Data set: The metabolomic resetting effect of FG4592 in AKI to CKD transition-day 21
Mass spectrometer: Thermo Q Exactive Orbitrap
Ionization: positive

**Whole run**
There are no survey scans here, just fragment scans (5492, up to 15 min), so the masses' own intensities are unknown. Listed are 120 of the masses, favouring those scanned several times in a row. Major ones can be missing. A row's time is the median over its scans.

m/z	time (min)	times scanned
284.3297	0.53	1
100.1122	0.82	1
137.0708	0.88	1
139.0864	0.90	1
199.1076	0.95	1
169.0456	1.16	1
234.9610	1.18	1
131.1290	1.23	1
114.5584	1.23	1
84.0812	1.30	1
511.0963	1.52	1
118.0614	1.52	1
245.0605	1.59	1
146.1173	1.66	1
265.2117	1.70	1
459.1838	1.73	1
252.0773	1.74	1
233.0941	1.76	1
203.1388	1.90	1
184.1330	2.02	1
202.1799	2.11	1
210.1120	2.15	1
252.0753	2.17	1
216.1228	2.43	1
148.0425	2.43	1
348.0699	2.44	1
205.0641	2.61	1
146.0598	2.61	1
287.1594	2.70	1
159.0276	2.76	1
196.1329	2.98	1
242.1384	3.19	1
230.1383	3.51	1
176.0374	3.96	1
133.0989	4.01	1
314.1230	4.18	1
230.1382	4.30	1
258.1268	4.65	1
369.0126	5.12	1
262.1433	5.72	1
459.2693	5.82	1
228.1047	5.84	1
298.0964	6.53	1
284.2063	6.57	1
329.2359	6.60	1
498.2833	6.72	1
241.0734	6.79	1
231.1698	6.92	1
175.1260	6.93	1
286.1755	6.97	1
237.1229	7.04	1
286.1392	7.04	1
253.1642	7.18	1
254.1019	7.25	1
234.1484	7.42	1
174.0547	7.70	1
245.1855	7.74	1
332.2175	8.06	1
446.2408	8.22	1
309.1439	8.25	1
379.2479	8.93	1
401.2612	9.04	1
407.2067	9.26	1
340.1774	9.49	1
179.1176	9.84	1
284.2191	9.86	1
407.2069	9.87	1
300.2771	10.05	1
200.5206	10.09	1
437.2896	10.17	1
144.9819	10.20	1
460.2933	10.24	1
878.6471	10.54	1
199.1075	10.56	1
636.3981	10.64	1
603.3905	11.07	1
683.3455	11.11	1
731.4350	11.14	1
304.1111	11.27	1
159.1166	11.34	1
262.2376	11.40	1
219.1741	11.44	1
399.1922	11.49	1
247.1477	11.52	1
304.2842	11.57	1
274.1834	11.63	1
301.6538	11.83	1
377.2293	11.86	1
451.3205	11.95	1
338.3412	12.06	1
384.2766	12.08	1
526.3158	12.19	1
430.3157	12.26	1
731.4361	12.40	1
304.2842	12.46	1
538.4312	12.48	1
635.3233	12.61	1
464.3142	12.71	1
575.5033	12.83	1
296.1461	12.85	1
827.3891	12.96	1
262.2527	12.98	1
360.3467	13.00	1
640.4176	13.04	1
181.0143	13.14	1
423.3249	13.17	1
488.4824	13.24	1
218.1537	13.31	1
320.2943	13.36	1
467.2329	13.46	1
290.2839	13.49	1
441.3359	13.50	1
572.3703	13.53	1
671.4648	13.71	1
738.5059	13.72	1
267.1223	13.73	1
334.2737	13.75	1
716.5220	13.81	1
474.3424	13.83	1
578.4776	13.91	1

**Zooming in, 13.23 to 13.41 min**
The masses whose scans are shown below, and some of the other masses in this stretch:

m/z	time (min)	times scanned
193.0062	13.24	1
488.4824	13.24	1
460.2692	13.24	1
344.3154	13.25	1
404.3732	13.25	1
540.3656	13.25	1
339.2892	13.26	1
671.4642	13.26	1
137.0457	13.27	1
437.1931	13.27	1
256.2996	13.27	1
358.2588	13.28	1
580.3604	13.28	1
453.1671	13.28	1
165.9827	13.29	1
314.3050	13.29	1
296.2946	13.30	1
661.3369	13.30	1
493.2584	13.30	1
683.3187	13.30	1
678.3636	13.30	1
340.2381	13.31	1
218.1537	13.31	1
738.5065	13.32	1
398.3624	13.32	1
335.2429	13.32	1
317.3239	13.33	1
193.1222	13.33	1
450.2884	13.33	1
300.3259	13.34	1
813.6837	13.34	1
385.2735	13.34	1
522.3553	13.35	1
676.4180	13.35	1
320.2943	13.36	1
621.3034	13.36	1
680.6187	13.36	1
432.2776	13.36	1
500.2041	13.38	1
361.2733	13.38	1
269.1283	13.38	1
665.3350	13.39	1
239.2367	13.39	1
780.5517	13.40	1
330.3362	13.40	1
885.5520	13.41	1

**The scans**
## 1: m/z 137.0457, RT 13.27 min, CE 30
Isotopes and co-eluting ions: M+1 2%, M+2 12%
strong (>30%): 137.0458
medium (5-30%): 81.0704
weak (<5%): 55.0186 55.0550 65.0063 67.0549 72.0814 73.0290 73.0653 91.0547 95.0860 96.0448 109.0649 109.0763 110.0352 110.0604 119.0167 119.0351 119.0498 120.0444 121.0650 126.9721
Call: Composition C5H5N4O+; not identified further.

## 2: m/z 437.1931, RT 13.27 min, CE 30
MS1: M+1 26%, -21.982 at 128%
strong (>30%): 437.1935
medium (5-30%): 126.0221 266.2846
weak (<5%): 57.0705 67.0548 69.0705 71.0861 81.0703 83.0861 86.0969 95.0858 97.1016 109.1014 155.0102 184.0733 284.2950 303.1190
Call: By mass alone: 109.1014 C8H13+, 97.1016 C7H13+, 95.0858 C7H11+, 86.0969 C5H12N+, 83.0861 C6H11+, 81.0703 C6H9+, 71.0861 C5H11+, 69.0705 C5H9+, 67.0548 C5H7+, 57.0705 C4H9+.

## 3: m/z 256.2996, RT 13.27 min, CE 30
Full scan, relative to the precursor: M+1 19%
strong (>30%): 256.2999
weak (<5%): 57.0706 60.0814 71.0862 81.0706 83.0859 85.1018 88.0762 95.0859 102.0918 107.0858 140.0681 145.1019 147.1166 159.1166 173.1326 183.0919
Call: Composition C17H38N+; not identified further.

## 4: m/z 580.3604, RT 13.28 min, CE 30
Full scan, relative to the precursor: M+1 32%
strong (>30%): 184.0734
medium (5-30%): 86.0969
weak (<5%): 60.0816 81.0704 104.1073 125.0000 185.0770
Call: C28H55NO9P+; most likely C28H54NO9P as [M+H]+. No structure assigned. Confidence 0.92. Class: Glycerophospholipids.
Peaks:
- 86.0969 C5H12N+
- 184.0734 C5H15NO4P+

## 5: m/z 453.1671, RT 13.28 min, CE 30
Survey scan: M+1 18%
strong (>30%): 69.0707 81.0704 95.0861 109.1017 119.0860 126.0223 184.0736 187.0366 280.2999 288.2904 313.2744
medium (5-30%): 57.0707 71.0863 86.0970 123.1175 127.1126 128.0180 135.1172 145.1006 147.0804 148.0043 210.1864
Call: By mass alone: 135.1172 C10H15+, 127.1126 C8H15O+, 123.1175 C9H15+, 119.0860 C9H11+, 109.1017 C8H13+, 95.0861 C7H11+, 86.0970 C5H12N+, 81.0704 C6H9+.

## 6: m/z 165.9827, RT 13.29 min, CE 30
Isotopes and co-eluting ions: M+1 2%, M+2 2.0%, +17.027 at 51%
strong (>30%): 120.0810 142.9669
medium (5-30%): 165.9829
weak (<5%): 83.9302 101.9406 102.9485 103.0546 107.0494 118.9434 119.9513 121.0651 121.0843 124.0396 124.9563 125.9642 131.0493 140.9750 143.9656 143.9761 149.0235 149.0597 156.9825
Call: Probably not a sample metabolite as such: chromium adduct ion, CrC4H6N2O2+. Confidence 0.56.

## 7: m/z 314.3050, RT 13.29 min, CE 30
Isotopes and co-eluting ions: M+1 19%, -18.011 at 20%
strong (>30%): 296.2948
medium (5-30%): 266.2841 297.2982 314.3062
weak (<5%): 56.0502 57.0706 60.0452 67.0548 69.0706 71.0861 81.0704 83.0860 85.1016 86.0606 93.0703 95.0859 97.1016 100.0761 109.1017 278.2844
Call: C19H40NO2+; most likely C19H39NO2 as [M+H]+. No structure assigned. Confidence 0.88.
Peaks:
- 100.0761 C5H10NO+
- 266.2841 C18H36N+ loss of CH4O2
- 278.2844 C19H36N+ loss of 2 H2O
- 296.2948 C19H38NO+ loss of H2O
- 314.3062 C19H40NO2+ (precursor)

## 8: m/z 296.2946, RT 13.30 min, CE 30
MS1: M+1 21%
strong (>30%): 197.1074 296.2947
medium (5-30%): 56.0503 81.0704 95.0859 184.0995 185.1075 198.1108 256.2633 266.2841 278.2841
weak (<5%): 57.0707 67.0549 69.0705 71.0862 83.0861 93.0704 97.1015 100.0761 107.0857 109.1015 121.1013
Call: Composition C19H38NO+; not identified further. Another ion of the same compound would help confirm this.

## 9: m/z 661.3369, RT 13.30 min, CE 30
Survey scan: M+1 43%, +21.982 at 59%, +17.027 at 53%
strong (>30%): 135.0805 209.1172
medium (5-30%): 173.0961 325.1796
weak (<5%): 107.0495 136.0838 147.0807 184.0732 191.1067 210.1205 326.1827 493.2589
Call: [M+H]+ of C39H48O9; best candidate, uncertain: CC(C)(c1ccc(OCC(O)CO)cc1)c1ccc(OCC(O)COc2ccc(C(C)(C)c3ccc(OCC(O)CO)cc3)cc2)cc1. Confidence 0.66. Class: Benzene and substituted derivatives.
Peaks:
- 135.0805 C9H11O+
- 173.0961 C12H13O+
- 209.1172 C12H17O3+
- 325.1796 C21H25O3+
- 493.2589 C30H37O6+ loss of C9H12O3
Possible structures for C39H48O9 [M+H]+ (probability):
- CC(C)(c1ccc(OCC(O)CO)cc1)c1ccc(OCC(O)COc2ccc(C(C)(C)c3ccc(OCC(O)CO)cc3)cc2)cc1 66%
- COC(O)COc1ccc(C(C)(C)c2ccc(OCC(O)COc3ccc(C(C)(C)c4ccc(OCC(O)OC)cc4)cc3)cc2)cc1 11%
- not listed 23%

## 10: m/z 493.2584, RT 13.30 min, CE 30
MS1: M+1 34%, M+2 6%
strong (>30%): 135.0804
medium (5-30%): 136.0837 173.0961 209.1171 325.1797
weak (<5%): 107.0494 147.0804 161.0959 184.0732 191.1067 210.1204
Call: Composition C30H37O6+; not identified further. Confidence 0.99. Class: Benzene and substituted derivatives.
Peaks:
- 135.0804 C9H11O+
- 173.0961 C12H13O+
- 209.1171 C12H17O3+
- 325.1797 C21H25O3+ loss of C9H12O3

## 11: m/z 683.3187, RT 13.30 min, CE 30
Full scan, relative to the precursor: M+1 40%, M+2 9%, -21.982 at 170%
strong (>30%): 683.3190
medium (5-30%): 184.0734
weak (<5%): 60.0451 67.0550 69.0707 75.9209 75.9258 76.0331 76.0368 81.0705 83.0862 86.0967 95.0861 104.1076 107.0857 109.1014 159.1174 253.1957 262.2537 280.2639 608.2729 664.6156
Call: Comes out with scan 9, and together they fit one molecule, C39H48O9, as [M+H]+ there and [M+Na]+ here. Going by this scan only: By mass alone: 109.1014 C8H13+, 107.0857 C8H11+, 104.1076 C5H14NO+, 95.0861 C7H11+, 86.0967 C5H12N+, 83.0862 C6H11+, 60.0451 C2H6NO+.

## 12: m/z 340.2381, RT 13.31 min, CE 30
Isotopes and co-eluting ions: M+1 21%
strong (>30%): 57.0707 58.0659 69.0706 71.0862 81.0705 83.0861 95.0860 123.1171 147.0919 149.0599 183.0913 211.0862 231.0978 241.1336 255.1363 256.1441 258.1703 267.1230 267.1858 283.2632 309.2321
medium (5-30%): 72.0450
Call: Ion formula probably C21H30N3O+. Confidence 0.63.
Peaks:
- 57.0707 C4H9+
- 58.0659 C3H8N+
- 69.0706 C5H9+
- 71.0862 C5H11+
- 72.0450 C3H6NO+
- 81.0705 C6H9+
- 83.0861 C6H11+
- 95.0860 C7H11+
- 123.1171 C9H15+
- 147.0919 C9H11N2+ loss of C12H19NO
- 183.0913 C12H11N2+ loss of C9H19NO
- 211.0862 C13H11N2O+ loss of C8H19N
- 241.1336 C15H17N2O+ loss of C6H13N
- 255.1363 C15H17N3O+•
- 256.1441 C15H18N3O+ loss of C6H12
- 267.1858 C18H23N2+ loss of C3H7NO

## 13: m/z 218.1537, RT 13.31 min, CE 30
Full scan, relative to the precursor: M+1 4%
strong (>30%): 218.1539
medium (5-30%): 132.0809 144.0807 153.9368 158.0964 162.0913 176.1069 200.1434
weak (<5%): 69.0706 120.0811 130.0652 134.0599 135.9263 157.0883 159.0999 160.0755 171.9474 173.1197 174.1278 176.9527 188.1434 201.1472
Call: Composition C14H20NO+; not identified further. Confidence 0.99.
Peaks:
- 69.0706 C5H9+ loss of C9H11NO
- 120.0811 C8H10N+ loss of C6H10O
- 130.0652 C9H8N+ loss of C5H12O
- 132.0809 C9H10N+ loss of C5H10O
- 134.0599 C8H8NO+ loss of C6H12
- 144.0807 C10H10N+ loss of C4H10O
- 158.0964 C11H12N+ loss of C3H8O
- 160.0755 C10H10NO+ loss of C4H10
- 162.0913 C10H12NO+ loss of C4H8
- 173.1197 C12H15N+•
- 174.1278 C12H16N+ loss of C2H4O
- 176.1069 C11H14NO+ loss of C3H6
- 188.1434 C13H18N+ loss of CH2O
- 200.1434 C14H18N+ loss of H2O
- 218.1539 C14H20NO+ (precursor)

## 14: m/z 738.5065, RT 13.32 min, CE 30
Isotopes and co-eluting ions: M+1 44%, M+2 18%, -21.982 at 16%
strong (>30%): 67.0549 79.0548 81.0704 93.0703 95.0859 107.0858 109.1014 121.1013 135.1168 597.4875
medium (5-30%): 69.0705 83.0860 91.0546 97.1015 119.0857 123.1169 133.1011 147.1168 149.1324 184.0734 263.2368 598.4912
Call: Composition C41H73NO8P+; not identified further. Confidence 1.00. Class: Glycerophospholipids.
Peaks:
- 67.0549 C5H7+
- 69.0705 C5H9+
- 79.0548 C6H7+
- 81.0704 C6H9+
- 83.0860 C6H11+
- 91.0546 C7H7+
- 93.0703 C7H9+
- 95.0859 C7H11+
- 97.1015 C7H13+
- 107.0858 C8H11+
- 109.1014 C8H13+
- 119.0857 C9H11+
- 121.1013 C9H13+
- 123.1169 C9H15+
- 133.1011 C10H13+
- 135.1168 C10H15+
- 147.1168 C11H15+
- 149.1324 C11H17+
- 184.0734 C5H15NO4P+
- 263.2368 C18H31O+

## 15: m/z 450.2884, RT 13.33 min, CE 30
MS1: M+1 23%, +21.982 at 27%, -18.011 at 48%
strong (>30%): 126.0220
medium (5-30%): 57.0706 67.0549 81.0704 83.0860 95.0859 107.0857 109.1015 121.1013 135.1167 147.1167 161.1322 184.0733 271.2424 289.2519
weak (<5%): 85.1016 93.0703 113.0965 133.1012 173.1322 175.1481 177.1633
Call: Ion formula probably C22H44NO6S+. Confidence 0.67.
Peaks:
- 57.0706 C4H9+
- 67.0549 C5H7+
- 81.0704 C6H9+
- 83.0860 C6H11+
- 93.0703 C7H9+
- 95.0859 C7H11+
- 107.0857 C8H11+
- 109.1015 C8H13+
- 113.0965 C7H13O+
- 121.1013 C9H13+
- 126.0220 C2H8NO3S+
- 133.1012 C10H13+
- 135.1167 C10H15+
- 147.1167 C11H15+
- 161.1322 C12H17+
- 173.1322 C13H17+
- 177.1633 C13H21+
- 271.2424 C20H31+

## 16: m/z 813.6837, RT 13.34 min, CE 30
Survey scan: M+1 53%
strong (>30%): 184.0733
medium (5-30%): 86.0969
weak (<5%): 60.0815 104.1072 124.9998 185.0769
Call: Fragments are those of a sphingomyelin. Mass fits SM 42:2;O2, C47H93N2O6P, as [M+H]+.
Peaks:
- 86.0969 C5H12N+
- 184.0733 C5H15NO4P+

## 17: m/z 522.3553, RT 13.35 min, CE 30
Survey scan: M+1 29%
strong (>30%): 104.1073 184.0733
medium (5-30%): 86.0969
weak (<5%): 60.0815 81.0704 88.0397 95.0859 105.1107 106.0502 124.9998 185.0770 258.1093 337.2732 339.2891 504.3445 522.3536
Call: Level 3: LPC 18:1 | C26H52NO7P | [M+H]+. The chain is known only by its carbons and double bonds.
Peaks:
- 86.0969 C5H12N+
- 104.1073 C5H14NO+
- 184.0733 C5H15NO4P+
- 522.3536 C26H53NO7P+ (precursor)

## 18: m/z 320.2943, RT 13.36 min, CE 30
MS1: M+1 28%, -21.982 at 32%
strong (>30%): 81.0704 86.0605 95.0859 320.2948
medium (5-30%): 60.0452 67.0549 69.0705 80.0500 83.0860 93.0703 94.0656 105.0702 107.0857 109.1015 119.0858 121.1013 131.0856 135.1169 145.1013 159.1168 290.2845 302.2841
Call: Composition C21H38NO+; not identified further. Confidence 0.98.
Peaks:
- 60.0452 C2H6NO+
- 67.0549 C5H7+
- 69.0705 C5H9+
- 80.0500 C5H6N+
- 81.0704 C6H9+
- 83.0860 C6H11+
- 86.0605 C4H8NO+
- 93.0703 C7H9+
- 94.0656 C6H8N+
- 95.0859 C7H11+
- 105.0702 C8H9+
- 107.0857 C8H11+
- 109.1015 C8H13+
- 119.0858 C9H11+
- 121.1013 C9H13+ loss of C12H25NO
- 131.0856 C10H11+
- 135.1169 C10H15+ loss of C11H23NO
- 145.1013 C11H13+
- 159.1168 C12H15+
- 290.2845 C20H36N+ loss of CH2O
- 302.2841 C21H36N+ loss of H2O
- 320.2948 C21H38NO+ (precursor)

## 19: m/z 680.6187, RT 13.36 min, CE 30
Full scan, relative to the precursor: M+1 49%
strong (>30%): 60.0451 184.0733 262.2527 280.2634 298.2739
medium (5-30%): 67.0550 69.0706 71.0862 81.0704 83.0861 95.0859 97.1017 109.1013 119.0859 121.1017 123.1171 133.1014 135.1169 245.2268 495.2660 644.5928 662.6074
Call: Best formula C42H81NO5 as [M+H]+; not identified further.
Peaks:
- 60.0451 C2H6NO+
- 67.0550 C5H7+
- 69.0706 C5H9+
- 71.0862 C5H11+
- 81.0704 C6H9+
- 83.0861 C6H11+
- 95.0859 C7H11+
- 97.1017 C7H13+
- 109.1013 C8H13+
- 119.0859 C9H11+
- 121.1017 C9H13+
- 123.1171 C9H15+
- 133.1014 C10H13+
- 135.1169 C10H15+
- 245.2268 C18H29+
- 262.2527 C18H32N+
- 280.2634 C18H34NO+
- 298.2739 C18H36NO2+
- 662.6074 C42H80NO4+ loss of H2O

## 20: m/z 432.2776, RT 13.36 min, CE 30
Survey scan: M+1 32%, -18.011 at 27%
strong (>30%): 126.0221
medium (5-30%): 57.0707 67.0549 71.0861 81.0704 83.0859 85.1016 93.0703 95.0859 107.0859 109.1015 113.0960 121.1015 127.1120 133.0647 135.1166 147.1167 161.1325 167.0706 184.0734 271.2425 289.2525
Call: Tentatively the lipid FA 20:2;O amide of taurine (C22H41NO5S, [M+H]+). Confidence 0.52.
Peaks:
- 57.0707 C4H9+
- 67.0549 C5H7+
- 71.0861 C5H11+
- 81.0704 C6H9+
- 83.0859 C6H11+
- 85.1016 C6H13+
- 93.0703 C7H9+
- 95.0859 C7H11+
- 107.0859 C8H11+
- 109.1015 C8H13+
- 113.0960 C7H13O+
- 121.1015 C9H13+
- 126.0221 C2H8NO3S+
- 127.1120 C8H15O+
- 133.0647 C9H9O+
- 135.1166 C10H15+
- 147.1167 C11H15+
- 161.1325 C12H17+
- 167.0706 C9H11O3+
- 271.2425 C20H31+
- 289.2525 C20H33O+

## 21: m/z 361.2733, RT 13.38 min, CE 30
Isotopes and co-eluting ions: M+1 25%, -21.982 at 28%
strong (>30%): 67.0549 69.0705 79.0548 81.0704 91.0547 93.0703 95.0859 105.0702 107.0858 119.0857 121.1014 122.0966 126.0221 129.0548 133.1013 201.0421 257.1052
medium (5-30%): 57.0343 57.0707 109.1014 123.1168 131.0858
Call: Composition C23H37O3+; not identified further. Confidence 1.00.
Peaks:
- 57.0343 C3H5O+
- 57.0707 C4H9+
- 67.0549 C5H7+
- 69.0705 C5H9+
- 79.0548 C6H7+
- 81.0704 C6H9+
- 91.0547 C7H7+
- 93.0703 C7H9+
- 95.0859 C7H11+
- 105.0702 C8H9+
- 107.0858 C8H11+
- 109.1014 C8H13+
- 119.0857 C9H11+
- 121.1014 C9H13+
- 123.1168 C9H15+
- 129.0548 C6H9O3+
- 131.0858 C10H11+
- 133.1013 C10H13+

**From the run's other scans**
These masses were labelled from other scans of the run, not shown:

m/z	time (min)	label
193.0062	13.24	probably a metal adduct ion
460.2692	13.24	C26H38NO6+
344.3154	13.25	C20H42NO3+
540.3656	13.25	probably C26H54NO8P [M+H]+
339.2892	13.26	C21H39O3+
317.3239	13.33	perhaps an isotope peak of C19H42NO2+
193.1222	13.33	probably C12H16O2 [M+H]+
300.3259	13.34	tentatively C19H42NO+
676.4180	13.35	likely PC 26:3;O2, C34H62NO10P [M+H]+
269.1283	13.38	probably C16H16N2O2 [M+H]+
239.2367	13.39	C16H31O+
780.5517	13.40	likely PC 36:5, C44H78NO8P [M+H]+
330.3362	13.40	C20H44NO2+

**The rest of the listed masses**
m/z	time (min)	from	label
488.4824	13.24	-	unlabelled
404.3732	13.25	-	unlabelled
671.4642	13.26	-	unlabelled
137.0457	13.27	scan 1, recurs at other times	probably C5H5N4O+ (perhaps background, or a peak's tail)
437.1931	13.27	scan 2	unlabelled
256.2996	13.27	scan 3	probably C17H38N+
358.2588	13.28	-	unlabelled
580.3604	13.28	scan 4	probably C28H54NO9P [M+H]+
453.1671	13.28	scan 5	unlabelled
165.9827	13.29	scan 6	probably a chromium adduct ion
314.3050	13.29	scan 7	probably C19H39NO2 [M+H]+
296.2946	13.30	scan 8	probably C19H38NO+
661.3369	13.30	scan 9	tentatively CC(C)(c1ccc(OCC(O)CO)cc1)c1ccc(OCC(O)COc2ccc(C(C)(C)c3ccc(OCC(O)CO)cc3)cc2)cc1, C39H48O9 [M+H]+, usually a lab contaminant
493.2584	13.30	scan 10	C30H37O6+
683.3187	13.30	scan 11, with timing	probably [M+Na]+ of the molecule that gives 661.3369 (C39H48O9), usually a lab contaminant
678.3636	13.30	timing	probably [M+NH4]+ of the molecule that gives 661.3369 (C39H48O9), usually a lab contaminant
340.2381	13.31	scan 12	tentatively C21H30N3O+
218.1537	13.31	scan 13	C14H20NO+
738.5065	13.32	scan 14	C41H73NO8P+
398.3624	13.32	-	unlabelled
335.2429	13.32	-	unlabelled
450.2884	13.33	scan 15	tentatively C22H44NO6S+
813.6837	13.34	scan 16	SM 42:2;O2, C47H93N2O6P [M+H]+
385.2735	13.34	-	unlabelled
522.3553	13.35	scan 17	LPC 18:1, C26H52NO7P [M+H]+
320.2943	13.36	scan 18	C21H38NO+
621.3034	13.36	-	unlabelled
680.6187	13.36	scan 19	probably C42H81NO5 [M+H]+
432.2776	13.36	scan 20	tentatively FA 20:2;O amide of taurine, C22H41NO5S [M+H]+
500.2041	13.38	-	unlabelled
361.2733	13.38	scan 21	C23H37O3+
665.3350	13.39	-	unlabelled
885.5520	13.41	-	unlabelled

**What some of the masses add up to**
- At 13.30 min, 3 masses probably come from one molecule, tentatively CC(C)(c1ccc(OCC(O)CO)cc1)c1ccc(OCC(O)COc2ccc(C(C)(C)c3ccc(OCC(O)CO)cc3)cc2)cc1 (C39H48O9), usually a lab contaminant: 661.3369 [M+H]+, 683.3187 [M+Na]+ and 678.3636 [M+NH4]+.